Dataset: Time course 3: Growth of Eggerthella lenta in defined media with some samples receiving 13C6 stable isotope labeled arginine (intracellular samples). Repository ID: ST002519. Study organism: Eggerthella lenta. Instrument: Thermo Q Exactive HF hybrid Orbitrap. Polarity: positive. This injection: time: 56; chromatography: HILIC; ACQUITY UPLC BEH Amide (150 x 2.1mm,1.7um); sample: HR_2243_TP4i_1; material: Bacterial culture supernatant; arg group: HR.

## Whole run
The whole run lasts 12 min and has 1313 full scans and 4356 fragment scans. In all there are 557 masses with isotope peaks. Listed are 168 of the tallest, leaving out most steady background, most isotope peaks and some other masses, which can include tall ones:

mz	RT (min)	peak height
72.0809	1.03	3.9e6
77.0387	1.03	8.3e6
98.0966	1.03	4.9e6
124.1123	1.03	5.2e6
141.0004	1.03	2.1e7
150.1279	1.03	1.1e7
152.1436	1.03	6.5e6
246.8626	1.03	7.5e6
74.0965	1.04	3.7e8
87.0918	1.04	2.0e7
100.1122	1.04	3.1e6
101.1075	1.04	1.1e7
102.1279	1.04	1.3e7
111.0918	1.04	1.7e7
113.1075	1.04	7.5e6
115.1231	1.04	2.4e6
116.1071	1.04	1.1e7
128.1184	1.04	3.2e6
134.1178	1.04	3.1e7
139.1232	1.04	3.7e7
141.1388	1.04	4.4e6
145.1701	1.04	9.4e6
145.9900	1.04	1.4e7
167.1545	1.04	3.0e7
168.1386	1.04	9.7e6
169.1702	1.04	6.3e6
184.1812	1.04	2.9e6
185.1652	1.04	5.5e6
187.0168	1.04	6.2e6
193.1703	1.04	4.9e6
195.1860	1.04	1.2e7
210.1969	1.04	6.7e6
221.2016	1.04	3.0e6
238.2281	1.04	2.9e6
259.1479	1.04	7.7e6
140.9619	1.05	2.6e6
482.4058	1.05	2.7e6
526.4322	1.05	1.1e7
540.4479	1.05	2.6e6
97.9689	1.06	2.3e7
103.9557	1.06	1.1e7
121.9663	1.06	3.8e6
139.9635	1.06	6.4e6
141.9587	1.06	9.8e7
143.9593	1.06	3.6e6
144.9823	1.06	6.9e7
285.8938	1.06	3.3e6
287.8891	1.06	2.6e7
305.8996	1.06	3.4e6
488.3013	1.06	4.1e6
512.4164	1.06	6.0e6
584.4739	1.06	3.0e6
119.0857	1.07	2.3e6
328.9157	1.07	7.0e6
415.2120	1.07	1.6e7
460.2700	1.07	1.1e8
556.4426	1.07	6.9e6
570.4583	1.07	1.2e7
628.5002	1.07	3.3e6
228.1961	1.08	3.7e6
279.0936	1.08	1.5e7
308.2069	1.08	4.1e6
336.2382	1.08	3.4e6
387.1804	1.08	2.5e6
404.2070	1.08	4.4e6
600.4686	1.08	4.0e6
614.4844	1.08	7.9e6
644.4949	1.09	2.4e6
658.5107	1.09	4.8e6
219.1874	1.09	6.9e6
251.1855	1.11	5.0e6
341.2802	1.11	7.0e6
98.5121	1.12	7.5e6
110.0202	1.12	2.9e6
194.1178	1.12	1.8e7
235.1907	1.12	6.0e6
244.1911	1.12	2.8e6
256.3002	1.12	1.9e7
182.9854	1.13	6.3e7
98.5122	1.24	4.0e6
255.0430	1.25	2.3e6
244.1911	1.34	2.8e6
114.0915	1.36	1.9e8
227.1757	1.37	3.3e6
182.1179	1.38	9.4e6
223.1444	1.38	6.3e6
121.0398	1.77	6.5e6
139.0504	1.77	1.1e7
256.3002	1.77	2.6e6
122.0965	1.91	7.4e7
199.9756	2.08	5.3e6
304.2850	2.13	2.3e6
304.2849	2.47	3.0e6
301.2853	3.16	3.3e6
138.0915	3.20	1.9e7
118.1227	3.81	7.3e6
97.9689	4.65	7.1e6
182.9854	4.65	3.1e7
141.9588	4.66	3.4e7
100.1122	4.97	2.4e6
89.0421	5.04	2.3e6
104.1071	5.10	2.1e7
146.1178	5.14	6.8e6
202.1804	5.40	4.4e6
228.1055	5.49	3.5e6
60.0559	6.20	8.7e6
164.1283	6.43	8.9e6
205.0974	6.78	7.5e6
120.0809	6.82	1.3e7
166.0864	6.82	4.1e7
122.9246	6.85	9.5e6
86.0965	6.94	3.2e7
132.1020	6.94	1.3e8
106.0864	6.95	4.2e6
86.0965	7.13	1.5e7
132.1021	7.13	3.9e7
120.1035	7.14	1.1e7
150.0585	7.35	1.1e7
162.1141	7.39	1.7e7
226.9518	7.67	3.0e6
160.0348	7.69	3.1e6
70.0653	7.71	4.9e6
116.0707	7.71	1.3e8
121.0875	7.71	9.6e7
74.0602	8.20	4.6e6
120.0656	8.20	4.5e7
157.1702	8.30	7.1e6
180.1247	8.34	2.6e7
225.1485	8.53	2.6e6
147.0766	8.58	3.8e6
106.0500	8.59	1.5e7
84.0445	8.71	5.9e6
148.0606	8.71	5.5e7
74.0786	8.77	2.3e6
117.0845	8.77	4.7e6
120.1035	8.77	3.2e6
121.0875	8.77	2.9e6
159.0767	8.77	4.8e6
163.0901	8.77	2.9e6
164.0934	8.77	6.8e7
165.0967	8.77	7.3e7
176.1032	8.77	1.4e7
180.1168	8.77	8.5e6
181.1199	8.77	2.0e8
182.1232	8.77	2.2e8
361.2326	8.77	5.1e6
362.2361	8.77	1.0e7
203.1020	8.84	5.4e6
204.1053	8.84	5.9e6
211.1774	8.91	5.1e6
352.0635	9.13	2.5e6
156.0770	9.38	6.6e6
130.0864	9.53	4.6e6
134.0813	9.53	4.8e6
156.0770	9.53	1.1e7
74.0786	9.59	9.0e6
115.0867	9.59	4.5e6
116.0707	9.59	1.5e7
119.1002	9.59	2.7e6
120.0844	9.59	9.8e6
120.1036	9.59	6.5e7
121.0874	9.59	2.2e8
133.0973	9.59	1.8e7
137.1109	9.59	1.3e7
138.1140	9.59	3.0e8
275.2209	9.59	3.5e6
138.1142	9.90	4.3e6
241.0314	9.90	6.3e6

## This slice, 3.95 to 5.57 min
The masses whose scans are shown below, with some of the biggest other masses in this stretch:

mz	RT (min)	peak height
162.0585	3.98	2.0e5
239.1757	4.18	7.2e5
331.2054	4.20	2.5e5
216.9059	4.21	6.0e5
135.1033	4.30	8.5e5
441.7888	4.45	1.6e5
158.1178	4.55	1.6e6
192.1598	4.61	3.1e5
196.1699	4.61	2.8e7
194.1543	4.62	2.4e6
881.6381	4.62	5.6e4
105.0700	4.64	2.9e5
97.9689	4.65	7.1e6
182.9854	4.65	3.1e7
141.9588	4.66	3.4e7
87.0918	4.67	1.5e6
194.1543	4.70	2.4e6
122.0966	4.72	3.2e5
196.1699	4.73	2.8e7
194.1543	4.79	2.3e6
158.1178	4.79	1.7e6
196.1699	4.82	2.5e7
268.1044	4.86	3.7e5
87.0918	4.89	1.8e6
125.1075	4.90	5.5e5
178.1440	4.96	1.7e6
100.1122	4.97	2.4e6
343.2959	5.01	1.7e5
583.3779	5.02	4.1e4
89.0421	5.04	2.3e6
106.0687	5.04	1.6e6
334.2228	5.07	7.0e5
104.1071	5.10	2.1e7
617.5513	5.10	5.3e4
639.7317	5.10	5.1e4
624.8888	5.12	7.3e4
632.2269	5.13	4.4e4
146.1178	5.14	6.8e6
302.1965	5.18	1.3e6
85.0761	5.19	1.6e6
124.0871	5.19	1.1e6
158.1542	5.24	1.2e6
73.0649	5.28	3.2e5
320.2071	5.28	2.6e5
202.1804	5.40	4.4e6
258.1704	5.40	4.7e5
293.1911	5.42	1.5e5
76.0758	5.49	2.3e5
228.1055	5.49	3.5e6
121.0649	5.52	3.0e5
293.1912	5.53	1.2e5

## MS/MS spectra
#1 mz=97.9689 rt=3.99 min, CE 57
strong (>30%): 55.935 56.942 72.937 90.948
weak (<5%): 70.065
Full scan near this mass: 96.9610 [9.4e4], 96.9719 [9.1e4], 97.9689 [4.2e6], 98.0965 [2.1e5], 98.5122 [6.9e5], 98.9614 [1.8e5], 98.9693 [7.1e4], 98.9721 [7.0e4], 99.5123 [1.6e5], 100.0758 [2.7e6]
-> Likely inorganic or metal-containing ion.

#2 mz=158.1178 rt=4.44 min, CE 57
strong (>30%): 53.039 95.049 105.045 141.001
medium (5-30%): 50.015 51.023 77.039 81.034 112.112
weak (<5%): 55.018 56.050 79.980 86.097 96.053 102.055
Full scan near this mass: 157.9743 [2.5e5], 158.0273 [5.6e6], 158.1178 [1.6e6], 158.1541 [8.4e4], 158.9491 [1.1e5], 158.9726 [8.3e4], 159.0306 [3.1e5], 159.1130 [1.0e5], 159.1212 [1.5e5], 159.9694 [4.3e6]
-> The ion is C8H16NO2+.
Peak assignments: 51.023 C4H3+; 53.039 C4H5+; 77.039 C6H5+; 81.034 C5H5O+; 95.049 C6H7O+; 112.112 C7H14N+

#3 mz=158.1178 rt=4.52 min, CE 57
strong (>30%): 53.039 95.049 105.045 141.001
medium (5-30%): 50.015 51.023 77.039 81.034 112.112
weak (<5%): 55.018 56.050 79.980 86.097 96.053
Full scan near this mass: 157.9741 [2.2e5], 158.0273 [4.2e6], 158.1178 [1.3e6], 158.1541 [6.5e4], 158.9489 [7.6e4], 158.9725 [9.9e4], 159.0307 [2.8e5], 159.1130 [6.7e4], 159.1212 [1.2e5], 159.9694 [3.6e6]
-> The ion is C8H16NO2+.
Peak assignments: 51.023 C4H3+; 53.039 C4H5+; 77.039 C6H5+; 81.034 C5H5O+; 95.049 C6H7O+; 112.112 C7H14N+

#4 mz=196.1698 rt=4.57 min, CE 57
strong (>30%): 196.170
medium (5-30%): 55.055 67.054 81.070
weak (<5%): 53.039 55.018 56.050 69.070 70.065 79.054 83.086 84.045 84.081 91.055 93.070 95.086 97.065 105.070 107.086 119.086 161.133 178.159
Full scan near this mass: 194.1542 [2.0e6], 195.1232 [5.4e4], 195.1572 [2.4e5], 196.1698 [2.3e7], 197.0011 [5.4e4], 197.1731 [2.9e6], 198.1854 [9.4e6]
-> Ion C12H22NO+, likely [M+H]+ of C12H21NO; structure open.
Possible structures for C12H21NO [M+H]+ (probability): 5-[(E)-oct-1-enyl]pyrrolidin-2-one, CCCCCCC=CC1CCC(=O)N1 (0.16); none of these (0.84)
Peak assignments: 53.039 C4H5+; 55.018 C3H3O+; 55.055 C4H7+; 56.050 C3H6N+; 67.054 C5H7+; 69.070 C5H9+; 70.065 C4H8N+; 79.054 C6H7+; 81.070 C6H9+; 83.086 C6H11+; 84.045 C4H6NO+; 84.081 C5H10N+; 91.055 C7H7+; 93.070 C7H9+; 95.086 C7H11+; 97.065 C6H9O+; 105.070 C8H9+; 107.086 C8H11+; 119.086 C9H11+; 161.133 C12H17+; 178.159 C12H20N+; 196.170 precursor

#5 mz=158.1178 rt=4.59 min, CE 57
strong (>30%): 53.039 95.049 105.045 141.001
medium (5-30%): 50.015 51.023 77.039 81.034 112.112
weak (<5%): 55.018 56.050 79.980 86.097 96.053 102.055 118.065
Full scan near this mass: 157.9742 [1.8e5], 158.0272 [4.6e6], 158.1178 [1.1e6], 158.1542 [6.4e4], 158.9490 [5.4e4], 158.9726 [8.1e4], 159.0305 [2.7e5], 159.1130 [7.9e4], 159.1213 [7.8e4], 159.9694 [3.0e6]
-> The ion is C8H16NO2+.
Peak assignments: 51.023 C4H3+; 53.039 C4H5+; 77.039 C6H5+; 81.034 C5H5O+; 95.049 C6H7O+; 112.112 C7H14N+

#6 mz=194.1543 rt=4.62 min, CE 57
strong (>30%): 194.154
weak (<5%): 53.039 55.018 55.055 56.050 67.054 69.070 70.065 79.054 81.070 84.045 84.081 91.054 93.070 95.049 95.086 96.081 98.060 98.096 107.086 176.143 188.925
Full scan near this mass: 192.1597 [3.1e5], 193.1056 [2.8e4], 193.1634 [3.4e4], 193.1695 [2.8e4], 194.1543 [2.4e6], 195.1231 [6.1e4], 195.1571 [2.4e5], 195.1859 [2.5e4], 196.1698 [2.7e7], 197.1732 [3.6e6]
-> Ion C12H20NO+, likely [M+H]+ of C12H19NO; structure open.
Possible structures for C12H19NO [M+H]+ (probability): 1-azatricyclo[7.3.1.05,13]tridecan-2-one, O=C1CCC2CCCC3CCCN1C32 (0.15); 4-methyl-9-azatricyclo[7.3.0.03,5]dodecan-8-one, CC1C2CCC(=O)N3CCCC3CC12 (0.06); C=CCC1CCCC(=O)N2CCCC12 (0.05); none of these (0.74)
Peak assignments: 53.039 C4H5+; 55.018 C3H3O+; 55.055 C4H7+; 56.050 C3H6N+; 67.054 C5H7+; 69.070 C5H9+; 70.065 C4H8N+; 79.054 C6H7+; 81.070 C6H9+; 84.045 C4H6NO+; 84.081 C5H10N+; 91.054 C7H7+; 93.070 C7H9+; 95.049 C6H7O+; 95.086 C7H11+; 96.081 C6H10N+; 98.060 C5H8NO+; 98.096 C6H12N+; 107.086 C8H11+; 176.143 C12H18N+; 194.154 precursor

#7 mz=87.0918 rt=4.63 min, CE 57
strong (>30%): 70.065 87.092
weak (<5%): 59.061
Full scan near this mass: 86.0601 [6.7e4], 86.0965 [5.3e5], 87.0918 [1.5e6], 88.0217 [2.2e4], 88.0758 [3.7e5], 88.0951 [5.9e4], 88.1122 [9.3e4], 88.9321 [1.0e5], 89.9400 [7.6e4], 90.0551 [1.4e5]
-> Ion C4H11N2+, likely [M+H]+ of C4H10N2; structure open.
Peak assignments: 59.061 C2H7N2+; 70.065 C4H8N+; 87.092 precursor

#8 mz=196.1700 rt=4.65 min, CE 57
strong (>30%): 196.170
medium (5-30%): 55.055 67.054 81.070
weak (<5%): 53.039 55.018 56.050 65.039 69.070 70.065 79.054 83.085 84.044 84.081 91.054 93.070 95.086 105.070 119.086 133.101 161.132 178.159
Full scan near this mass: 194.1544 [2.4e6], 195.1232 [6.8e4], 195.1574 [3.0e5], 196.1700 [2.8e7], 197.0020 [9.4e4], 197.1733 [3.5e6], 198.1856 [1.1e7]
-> Ion C12H22NO+, likely [M+H]+ of C12H21NO; structure open.
Possible structures for C12H21NO [M+H]+ (probability): 5-[(E)-oct-1-enyl]pyrrolidin-2-one, CCCCCCC=CC1CCC(=O)N1 (0.16); none of these (0.84)
Peak assignments: 53.039 C4H5+; 55.018 C3H3O+; 55.055 C4H7+; 56.050 C3H6N+; 65.039 C5H5+; 67.054 C5H7+; 69.070 C5H9+; 70.065 C4H8N+; 79.054 C6H7+; 81.070 C6H9+; 83.085 C6H11+; 84.044 C4H6NO+; 84.081 C5H10N+; 91.054 C7H7+; 93.070 C7H9+; 95.086 C7H11+; 105.070 C8H9+; 119.086 C9H11+; 133.101 C10H13+; 161.132 C12H17+; 178.159 C12H20N+; 196.170 precursor

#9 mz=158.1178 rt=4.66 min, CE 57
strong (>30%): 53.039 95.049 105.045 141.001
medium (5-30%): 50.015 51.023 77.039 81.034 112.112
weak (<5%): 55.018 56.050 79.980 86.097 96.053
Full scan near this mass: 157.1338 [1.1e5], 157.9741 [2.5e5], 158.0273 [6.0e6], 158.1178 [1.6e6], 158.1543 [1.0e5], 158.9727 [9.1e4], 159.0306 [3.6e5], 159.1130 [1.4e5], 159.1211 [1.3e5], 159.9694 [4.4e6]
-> The ion is C8H16NO2+.
Peak assignments: 51.023 C4H3+; 53.039 C4H5+; 77.039 C6H5+; 81.034 C5H5O+; 95.049 C6H7O+; 112.112 C7H14N+

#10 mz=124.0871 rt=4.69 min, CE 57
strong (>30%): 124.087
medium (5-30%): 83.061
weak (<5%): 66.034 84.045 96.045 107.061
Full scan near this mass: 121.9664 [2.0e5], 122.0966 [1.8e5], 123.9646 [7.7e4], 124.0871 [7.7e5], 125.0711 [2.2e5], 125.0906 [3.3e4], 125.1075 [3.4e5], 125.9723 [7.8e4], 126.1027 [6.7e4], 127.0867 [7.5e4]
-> The ion is C6H10N3+.
Peak assignments: 66.034 C4H4N+; 83.061 C4H7N2+; 107.061 C6H7N2+; 124.087 precursor

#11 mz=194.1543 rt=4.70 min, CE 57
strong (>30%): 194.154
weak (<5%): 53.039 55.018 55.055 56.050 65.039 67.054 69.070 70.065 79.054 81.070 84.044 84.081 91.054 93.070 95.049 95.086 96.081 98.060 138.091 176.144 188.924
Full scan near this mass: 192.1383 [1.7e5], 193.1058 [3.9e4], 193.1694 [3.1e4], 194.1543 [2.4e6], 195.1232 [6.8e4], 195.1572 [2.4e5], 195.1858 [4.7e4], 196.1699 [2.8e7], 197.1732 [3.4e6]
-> Ion C12H20NO+, likely [M+H]+ of C12H19NO; structure open.
Possible structures for C12H19NO [M+H]+ (probability): 1-azatricyclo[7.3.1.05,13]tridecan-2-one, O=C1CCC2CCCC3CCCN1C32 (0.15); 4-methyl-9-azatricyclo[7.3.0.03,5]dodecan-8-one, CC1C2CCC(=O)N3CCCC3CC12 (0.06); C=CCC1CCCC(=O)N2CCCC12 (0.05); none of these (0.74)
Peak assignments: 53.039 C4H5+; 55.018 C3H3O+; 55.055 C4H7+; 56.050 C3H6N+; 65.039 C5H5+; 67.054 C5H7+; 69.070 C5H9+; 70.065 C4H8N+; 79.054 C6H7+; 81.070 C6H9+; 84.044 C4H6NO+; 84.081 C5H10N+; 91.054 C7H7+; 93.070 C7H9+; 95.049 C6H7O+; 95.086 C7H11+; 96.081 C6H10N+; 98.060 C5H8NO+; 138.091 C8H12NO+; 176.144 C12H18N+; 194.154 precursor

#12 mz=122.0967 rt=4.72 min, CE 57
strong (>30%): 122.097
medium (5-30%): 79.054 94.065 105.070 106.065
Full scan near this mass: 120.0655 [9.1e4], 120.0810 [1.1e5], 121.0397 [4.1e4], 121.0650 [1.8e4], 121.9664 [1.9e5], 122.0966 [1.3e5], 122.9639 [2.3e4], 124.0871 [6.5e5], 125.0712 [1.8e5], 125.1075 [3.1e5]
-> Ion C8H12N+, likely [M+H]+ of C8H11N; structure open.
Possible structures for C8H11N [M+H]+ (probability): Phenethylamine, NCCc1ccccc1 (0.27); 2-Ethylaniline, CCc1ccccc1N (0.05); none of these (0.68)
Peak assignments: 79.054 C6H7+; 94.065 C6H8N+; 105.070 C8H9+; 106.065 C7H8N+; 122.097 precursor

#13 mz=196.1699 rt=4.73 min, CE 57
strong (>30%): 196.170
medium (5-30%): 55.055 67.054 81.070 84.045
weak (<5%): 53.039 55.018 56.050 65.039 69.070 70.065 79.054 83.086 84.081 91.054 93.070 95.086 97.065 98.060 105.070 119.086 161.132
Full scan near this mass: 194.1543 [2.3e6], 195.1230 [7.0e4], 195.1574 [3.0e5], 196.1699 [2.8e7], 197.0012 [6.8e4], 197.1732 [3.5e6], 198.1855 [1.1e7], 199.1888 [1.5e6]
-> Ion C12H22NO+, likely [M+H]+ of C12H21NO; structure open.
Possible structures for C12H21NO [M+H]+ (probability): 5-[(E)-oct-1-enyl]pyrrolidin-2-one, CCCCCCC=CC1CCC(=O)N1 (0.16); none of these (0.84)
Peak assignments: 53.039 C4H5+; 55.018 C3H3O+; 55.055 C4H7+; 56.050 C3H6N+; 65.039 C5H5+; 67.054 C5H7+; 69.070 C5H9+; 70.065 C4H8N+; 79.054 C6H7+; 81.070 C6H9+; 83.086 C6H11+; 84.045 C4H6NO+; 84.081 C5H10N+; 91.054 C7H7+; 93.070 C7H9+; 95.086 C7H11+; 97.065 C6H9O+; 98.060 C5H8NO+; 105.070 C8H9+; 119.086 C9H11+; 161.132 C12H17+; 196.170 precursor

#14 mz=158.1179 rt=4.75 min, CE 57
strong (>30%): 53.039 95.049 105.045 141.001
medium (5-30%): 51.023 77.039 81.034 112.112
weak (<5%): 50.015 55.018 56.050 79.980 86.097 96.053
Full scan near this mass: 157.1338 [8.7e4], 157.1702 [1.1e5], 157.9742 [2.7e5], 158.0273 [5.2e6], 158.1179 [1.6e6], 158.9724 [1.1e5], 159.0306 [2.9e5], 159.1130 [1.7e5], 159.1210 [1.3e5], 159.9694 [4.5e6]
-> The ion is C8H16NO2+.
Peak assignments: 51.023 C4H3+; 53.039 C4H5+; 77.039 C6H5+; 81.034 C5H5O+; 95.049 C6H7O+; 112.112 C7H14N+

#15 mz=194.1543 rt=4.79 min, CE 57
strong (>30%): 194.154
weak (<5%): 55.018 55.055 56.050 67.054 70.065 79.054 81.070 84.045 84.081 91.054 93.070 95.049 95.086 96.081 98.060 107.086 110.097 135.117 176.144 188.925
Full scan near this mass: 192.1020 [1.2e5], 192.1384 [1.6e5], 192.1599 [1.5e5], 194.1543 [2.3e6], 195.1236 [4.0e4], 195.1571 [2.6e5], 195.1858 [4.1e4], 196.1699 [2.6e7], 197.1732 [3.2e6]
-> Ion C12H20NO+, likely [M+H]+ of C12H19NO; structure open.
Possible structures for C12H19NO [M+H]+ (probability): 1-azatricyclo[7.3.1.05,13]tridecan-2-one, O=C1CCC2CCCC3CCCN1C32 (0.15); 4-methyl-9-azatricyclo[7.3.0.03,5]dodecan-8-one, CC1C2CCC(=O)N3CCCC3CC12 (0.06); C=CCC1CCCC(=O)N2CCCC12 (0.05); none of these (0.74)
Peak assignments: 55.018 C3H3O+; 55.055 C4H7+; 56.050 C3H6N+; 67.054 C5H7+; 70.065 C4H8N+; 79.054 C6H7+; 81.070 C6H9+; 84.045 C4H6NO+; 84.081 C5H10N+; 91.054 C7H7+; 93.070 C7H9+; 95.049 C6H7O+; 95.086 C7H11+; 96.081 C6H10N+; 98.060 C5H8NO+; 107.086 C8H11+; 110.097 C7H12N+; 135.117 C10H15+; 176.144 C12H18N+; 194.154 precursor

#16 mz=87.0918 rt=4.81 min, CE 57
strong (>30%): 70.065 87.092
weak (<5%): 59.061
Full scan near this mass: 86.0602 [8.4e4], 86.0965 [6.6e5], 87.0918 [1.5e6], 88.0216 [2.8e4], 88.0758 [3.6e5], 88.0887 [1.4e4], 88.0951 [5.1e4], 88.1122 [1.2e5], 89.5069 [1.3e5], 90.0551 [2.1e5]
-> Ion C4H11N2+, likely [M+H]+ of C4H10N2; structure open.
Possible structures for C4H10N2 [M+H]+ (probability): Piperazine, C1CNCCN1 (0.35); pyrrolidin-3-amine, NC1CCNC1 (0.20); none of these (0.45)
Peak assignments: 59.061 C2H7N2+; 70.065 C4H8N+; 87.092 precursor

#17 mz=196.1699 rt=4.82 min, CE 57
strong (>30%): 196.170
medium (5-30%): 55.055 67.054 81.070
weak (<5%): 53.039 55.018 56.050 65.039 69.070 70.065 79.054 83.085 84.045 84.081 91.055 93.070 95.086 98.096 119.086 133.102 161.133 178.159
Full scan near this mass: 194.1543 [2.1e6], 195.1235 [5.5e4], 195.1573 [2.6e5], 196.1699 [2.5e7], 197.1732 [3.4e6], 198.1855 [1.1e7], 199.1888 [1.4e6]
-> Ion C12H22NO+, likely [M+H]+ of C12H21NO; structure open.
Possible structures for C12H21NO [M+H]+ (probability): 5-[(E)-oct-1-enyl]pyrrolidin-2-one, CCCCCCC=CC1CCC(=O)N1 (0.16); none of these (0.84)
Peak assignments: 53.039 C4H5+; 55.018 C3H3O+; 55.055 C4H7+; 56.050 C3H6N+; 65.039 C5H5+; 67.054 C5H7+; 69.070 C5H9+; 70.065 C4H8N+; 79.054 C6H7+; 81.070 C6H9+; 83.085 C6H11+; 84.045 C4H6NO+; 84.081 C5H10N+; 91.055 C7H7+; 93.070 C7H9+; 95.086 C7H11+; 98.096 C6H12N+; 119.086 C9H11+; 133.102 C10H13+; 161.133 C12H17+; 178.159 C12H20N+; 196.170 precursor

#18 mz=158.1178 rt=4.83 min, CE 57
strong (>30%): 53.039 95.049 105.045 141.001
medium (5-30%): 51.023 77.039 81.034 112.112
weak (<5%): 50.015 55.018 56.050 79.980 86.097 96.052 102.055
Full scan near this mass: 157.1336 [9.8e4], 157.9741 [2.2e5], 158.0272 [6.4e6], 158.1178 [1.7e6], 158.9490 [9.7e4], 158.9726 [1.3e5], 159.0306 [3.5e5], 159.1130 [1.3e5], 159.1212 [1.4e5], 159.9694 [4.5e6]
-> The ion is C8H16NO2+.
Peak assignments: 51.023 C4H3+; 53.039 C4H5+; 77.039 C6H5+; 81.034 C5H5O+; 95.049 C6H7O+; 112.112 C7H14N+

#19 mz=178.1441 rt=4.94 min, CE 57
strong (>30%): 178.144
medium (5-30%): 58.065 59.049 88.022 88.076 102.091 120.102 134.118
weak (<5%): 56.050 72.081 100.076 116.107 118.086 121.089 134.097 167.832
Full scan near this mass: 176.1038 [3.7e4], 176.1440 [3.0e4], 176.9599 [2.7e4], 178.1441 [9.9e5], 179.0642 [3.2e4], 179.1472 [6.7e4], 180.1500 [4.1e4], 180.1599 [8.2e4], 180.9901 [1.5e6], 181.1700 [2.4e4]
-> The ion is C8H20NO3+. Class: Organonitrogen compounds.
Peak assignments: 58.065 C3H8N+; 59.049 C3H7O+; 88.076 C4H10NO+; 102.091 C5H12NO+; 116.107 C6H14NO+; 120.102 C5H14NO2+; 134.118 C6H16NO2+; 178.144 precursor

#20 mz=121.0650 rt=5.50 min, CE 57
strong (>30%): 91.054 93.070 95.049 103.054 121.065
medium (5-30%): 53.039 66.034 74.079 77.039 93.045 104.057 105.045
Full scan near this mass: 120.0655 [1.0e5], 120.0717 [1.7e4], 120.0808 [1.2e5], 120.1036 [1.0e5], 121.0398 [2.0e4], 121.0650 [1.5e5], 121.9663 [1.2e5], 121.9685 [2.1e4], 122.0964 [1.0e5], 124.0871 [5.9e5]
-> The ion is C8H9O+.
Peak assignments: 53.039 C4H5+; 77.039 C6H5+; 91.054 C7H7+; 93.070 C7H9+; 95.049 C6H7O+; 103.054 C8H7+; 121.065 precursor

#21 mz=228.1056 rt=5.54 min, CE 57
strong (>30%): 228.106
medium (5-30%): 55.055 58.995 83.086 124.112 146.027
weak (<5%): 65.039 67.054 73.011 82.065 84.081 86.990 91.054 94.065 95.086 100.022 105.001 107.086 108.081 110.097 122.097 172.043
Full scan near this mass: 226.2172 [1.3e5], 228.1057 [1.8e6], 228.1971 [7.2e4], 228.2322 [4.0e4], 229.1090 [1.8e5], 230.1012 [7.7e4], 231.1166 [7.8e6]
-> Ion C11H18NO2S+, likely [M+H]+ of C11H17NO2S; structure open.
Peak assignments: 55.055 C4H7+; 58.995 C2H3S+; 65.039 C5H5+; 67.054 C5H7+; 73.011 C3H5S+; 82.065 C5H8N+; 83.086 C6H11+; 84.081 C5H10N+; 86.990 C3H3OS+; 91.054 C7H7+; 94.065 C6H8N+; 95.086 C7H11+; 100.022 C4H6NS+; 105.001 C3H5O2S+; 107.086 C8H11+; 108.081 C7H10N+; 110.097 C7H12N+; 122.097 C8H12N+; 124.112 C8H14N+; 146.027 C5H8NO2S+; 172.043 C7H10NO2S+; 228.106 precursor

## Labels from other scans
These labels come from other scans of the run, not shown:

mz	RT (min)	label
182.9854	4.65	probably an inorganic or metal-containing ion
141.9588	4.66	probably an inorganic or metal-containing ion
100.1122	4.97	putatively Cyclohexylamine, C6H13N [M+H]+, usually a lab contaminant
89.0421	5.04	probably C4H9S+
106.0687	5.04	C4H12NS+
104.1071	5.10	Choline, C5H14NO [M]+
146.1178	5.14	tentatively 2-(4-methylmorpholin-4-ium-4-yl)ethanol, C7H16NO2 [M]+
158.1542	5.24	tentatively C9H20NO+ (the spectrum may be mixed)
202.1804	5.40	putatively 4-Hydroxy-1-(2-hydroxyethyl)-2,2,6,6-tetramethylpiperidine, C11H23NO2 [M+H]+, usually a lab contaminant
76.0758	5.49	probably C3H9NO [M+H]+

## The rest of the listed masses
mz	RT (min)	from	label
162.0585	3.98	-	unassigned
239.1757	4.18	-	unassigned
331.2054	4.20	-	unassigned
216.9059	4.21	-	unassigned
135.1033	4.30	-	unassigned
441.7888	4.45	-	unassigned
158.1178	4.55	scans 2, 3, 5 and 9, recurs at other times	C8H16NO2+ (perhaps background, or a peak's tail)
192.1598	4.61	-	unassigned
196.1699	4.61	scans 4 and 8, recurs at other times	probably C12H21NO [M+H]+ (perhaps background, or a peak's tail)
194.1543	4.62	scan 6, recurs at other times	probably C12H19NO [M+H]+ (perhaps background, or a peak's tail)
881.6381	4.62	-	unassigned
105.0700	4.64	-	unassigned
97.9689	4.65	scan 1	probably an inorganic or metal-containing ion
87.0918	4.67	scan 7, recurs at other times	probably C4H10N2 [M+H]+ (perhaps background, or a peak's tail)
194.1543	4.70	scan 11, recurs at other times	probably C12H19NO [M+H]+ (perhaps background, or a peak's tail)
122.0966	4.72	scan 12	probably C8H11N [M+H]+
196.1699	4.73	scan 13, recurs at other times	probably C12H21NO [M+H]+ (perhaps background, or a peak's tail)
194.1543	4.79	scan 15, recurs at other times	probably C12H19NO [M+H]+ (perhaps background, or a peak's tail)
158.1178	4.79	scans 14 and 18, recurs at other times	C8H16NO2+ (perhaps background, or a peak's tail)
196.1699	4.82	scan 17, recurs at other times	probably C12H21NO [M+H]+ (perhaps background, or a peak's tail)
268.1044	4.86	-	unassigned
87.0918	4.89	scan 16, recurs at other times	probably C4H10N2 [M+H]+ (perhaps background, or a peak's tail)
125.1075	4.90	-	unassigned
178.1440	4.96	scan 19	C8H20NO3+
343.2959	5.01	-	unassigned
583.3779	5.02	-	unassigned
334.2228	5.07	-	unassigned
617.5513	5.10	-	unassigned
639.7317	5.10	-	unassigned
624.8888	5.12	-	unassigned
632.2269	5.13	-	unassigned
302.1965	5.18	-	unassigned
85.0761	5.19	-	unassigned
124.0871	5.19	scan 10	C6H10N3+
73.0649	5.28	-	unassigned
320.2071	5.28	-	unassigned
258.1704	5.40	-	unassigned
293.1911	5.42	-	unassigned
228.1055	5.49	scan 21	probably C11H17NO2S [M+H]+
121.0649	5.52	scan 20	C8H9O+
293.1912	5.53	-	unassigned